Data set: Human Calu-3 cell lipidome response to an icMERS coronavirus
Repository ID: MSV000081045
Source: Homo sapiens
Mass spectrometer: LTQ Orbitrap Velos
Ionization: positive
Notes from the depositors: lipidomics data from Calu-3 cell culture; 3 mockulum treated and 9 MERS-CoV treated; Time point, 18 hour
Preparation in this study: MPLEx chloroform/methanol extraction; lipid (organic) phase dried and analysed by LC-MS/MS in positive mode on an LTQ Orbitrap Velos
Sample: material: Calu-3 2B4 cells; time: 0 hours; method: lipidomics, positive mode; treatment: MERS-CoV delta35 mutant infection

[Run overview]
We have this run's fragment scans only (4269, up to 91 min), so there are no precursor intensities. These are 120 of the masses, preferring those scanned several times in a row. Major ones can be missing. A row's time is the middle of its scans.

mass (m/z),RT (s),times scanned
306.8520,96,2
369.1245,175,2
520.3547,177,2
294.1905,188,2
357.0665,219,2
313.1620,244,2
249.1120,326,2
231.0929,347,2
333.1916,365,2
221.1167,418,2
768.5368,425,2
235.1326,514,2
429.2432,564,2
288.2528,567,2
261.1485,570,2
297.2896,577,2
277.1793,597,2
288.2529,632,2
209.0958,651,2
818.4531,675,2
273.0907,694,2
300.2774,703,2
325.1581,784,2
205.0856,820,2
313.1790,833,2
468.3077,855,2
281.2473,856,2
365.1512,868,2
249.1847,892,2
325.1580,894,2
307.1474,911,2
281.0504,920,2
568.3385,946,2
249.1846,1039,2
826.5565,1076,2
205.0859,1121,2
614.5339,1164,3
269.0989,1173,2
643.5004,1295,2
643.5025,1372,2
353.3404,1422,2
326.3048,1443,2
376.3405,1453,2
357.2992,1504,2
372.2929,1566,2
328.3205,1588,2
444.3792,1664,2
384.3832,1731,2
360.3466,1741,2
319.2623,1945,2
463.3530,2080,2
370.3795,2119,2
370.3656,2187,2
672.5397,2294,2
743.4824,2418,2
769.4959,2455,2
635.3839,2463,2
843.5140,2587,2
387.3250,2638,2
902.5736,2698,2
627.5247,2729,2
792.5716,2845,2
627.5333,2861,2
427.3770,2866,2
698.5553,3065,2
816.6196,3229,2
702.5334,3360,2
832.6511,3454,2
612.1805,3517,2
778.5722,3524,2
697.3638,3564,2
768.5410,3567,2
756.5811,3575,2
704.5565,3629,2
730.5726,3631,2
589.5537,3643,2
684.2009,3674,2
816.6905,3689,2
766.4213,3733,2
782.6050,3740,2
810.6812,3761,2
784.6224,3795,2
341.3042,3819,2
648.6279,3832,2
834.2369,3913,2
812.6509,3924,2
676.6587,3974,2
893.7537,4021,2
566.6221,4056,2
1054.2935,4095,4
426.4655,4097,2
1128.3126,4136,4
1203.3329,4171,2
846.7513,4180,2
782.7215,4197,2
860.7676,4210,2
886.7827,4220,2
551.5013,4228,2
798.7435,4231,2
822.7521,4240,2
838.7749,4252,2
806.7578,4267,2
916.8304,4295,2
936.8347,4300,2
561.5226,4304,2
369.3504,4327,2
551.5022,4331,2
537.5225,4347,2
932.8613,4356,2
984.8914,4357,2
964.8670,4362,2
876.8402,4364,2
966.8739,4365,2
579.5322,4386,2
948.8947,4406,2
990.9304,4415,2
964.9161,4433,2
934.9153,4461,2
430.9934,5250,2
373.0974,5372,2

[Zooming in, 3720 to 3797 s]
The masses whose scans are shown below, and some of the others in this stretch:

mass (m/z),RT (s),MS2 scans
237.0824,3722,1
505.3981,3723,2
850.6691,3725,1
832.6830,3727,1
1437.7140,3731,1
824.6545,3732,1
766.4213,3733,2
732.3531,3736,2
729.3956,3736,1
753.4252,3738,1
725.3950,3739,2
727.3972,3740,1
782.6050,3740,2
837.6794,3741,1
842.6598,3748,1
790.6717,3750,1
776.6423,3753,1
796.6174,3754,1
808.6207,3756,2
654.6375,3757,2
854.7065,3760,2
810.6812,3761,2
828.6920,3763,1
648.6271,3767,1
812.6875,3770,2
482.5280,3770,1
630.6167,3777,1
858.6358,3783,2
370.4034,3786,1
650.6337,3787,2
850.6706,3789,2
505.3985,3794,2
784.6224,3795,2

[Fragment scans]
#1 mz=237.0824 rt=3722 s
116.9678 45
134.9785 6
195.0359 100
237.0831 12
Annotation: Likely inorganic or metal-containing ion.

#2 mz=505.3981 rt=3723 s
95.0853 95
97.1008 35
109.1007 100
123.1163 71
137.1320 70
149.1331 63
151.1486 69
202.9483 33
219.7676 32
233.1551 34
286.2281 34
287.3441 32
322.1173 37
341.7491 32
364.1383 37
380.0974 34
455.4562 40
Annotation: Tentative composition C30H53N2O4+.
Peak assignments: 286.2281 = C20H30O+•; 151.1486 = C11H19+; 149.1331 = C11H17+; 137.1320 = C10H17+; 123.1163 = C9H15+; 109.1007 = C8H13+; 97.1008 = C7H13+; 95.0853 = C7H11+

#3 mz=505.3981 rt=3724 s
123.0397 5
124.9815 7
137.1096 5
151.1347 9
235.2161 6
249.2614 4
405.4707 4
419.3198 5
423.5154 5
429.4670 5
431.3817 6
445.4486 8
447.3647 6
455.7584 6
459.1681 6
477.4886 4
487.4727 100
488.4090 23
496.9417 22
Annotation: Tentative composition C30H53N2O4+. A better scan would help confirm this.

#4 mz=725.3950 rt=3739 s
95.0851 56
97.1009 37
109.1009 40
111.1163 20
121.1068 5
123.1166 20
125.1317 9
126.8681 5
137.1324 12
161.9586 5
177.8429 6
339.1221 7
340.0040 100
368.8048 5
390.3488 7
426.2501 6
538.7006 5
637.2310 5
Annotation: By mass alone: 137.1324 C10H17+, 125.1317 C9H17+, 123.1166 C9H15+, 111.1163 C8H15+, 109.1009 C8H13+, 97.1009 C7H13+, 95.0851 C7H11+.

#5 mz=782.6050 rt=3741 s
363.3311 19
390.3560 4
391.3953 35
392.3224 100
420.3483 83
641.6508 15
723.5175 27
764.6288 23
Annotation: Ion formula C45H85NO7P+; adduct and structure open. A better scan would help confirm this.

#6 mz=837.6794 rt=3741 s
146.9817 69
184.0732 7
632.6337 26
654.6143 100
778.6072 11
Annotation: Likely the lipid SM 42:1;O2 (C47H95N2O6P, [M+Na]+).
Peak assignments: 778.6072 = C44H86NNaO6P+ (loss of C3H9N); 632.6337 = C42H82NO2+; 146.9817 = C2H5NaO4P+

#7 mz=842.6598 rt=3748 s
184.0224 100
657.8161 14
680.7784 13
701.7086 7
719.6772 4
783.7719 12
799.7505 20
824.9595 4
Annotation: Tentative composition C48H93NO8P+. A better scan would help confirm this.

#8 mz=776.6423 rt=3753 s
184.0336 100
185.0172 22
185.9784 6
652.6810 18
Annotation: Tentative composition C44H89NO7P+. The selected precursor is its M+2 isotope peak.

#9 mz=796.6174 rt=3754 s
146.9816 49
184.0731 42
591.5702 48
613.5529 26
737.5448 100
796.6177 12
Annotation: Tentative composition C44H88NNaO7P+. Class: Glycerophospholipids.
Peak assignments: 796.6177 = precursor; 737.5448 = C41H79NaO7P+ (loss of C3H9N); 591.5702 = C39H75O3+; 146.9816 = C2H5NaO4P+

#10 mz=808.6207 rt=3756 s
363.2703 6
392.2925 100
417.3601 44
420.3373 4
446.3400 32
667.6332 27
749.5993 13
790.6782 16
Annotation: Tentative composition C47H87NO7P+.
Peak assignments: 446.3400 = C24H49NO4P+; 417.3601 = C27H47NO2+•

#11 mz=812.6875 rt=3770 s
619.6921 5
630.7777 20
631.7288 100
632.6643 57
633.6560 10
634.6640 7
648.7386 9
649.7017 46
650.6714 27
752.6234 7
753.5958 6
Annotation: Tentative composition C48H95NO6P+. Another ion of the same compound would help confirm this.

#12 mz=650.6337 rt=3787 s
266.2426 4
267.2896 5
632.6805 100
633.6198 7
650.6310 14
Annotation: Likely inorganic or metal-containing ion.

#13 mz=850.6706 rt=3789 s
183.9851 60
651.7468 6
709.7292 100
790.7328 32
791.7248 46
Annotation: Tentative composition C50H93NO7P+. A better scan would help confirm this.

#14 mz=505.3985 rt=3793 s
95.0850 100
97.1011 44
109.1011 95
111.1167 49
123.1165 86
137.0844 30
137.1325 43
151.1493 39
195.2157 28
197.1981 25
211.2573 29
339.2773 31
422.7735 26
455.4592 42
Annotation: Tentative composition C30H53N2O4+. A better scan would help confirm this.
Peak assignments: 137.1325 = C10H17+; 123.1165 = C9H15+; 111.1167 = C8H15+; 109.1011 = C8H13+; 97.1011 = C7H13+; 95.0850 = C7H11+

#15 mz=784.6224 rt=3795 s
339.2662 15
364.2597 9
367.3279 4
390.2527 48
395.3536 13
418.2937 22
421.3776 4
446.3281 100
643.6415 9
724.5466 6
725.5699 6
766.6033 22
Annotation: Tentative composition C45H87NO7P+. A better scan would help confirm this.

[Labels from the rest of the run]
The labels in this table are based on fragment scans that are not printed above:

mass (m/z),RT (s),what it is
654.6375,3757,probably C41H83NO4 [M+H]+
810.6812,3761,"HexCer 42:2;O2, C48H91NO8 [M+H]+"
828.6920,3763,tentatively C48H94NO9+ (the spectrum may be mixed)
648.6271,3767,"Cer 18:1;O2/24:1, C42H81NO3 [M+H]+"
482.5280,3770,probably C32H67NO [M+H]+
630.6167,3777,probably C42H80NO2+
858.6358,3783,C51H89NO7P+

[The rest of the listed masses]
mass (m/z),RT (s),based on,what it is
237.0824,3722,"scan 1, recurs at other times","probably an inorganic or metal-containing ion (perhaps background, or a peak's tail)"
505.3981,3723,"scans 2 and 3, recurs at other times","tentatively C30H53N2O4+ (perhaps background, or a peak's tail)"
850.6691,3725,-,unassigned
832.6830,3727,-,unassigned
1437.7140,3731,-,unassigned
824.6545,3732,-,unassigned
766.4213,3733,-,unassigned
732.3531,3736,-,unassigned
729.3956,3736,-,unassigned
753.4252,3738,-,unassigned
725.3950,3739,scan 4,unassigned
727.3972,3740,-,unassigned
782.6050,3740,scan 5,probably C45H85NO7P+
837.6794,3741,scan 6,"likely SM 42:1;O2, C47H95N2O6P [M+Na]+"
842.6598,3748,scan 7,tentatively C48H93NO8P+
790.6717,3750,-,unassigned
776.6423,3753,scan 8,perhaps an isotope peak of C44H89NO7P+
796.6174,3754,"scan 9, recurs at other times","tentatively C44H88NNaO7P+ (perhaps background, or a peak's tail)"
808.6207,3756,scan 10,tentatively C47H87NO7P+
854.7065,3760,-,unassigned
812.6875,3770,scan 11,tentatively C48H95NO6P+
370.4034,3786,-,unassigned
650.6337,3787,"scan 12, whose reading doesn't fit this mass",unassigned
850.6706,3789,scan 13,tentatively C50H93NO7P+
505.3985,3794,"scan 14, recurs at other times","tentatively C30H53N2O4+ (perhaps background, or a peak's tail)"
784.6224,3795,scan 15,tentatively C45H87NO7P+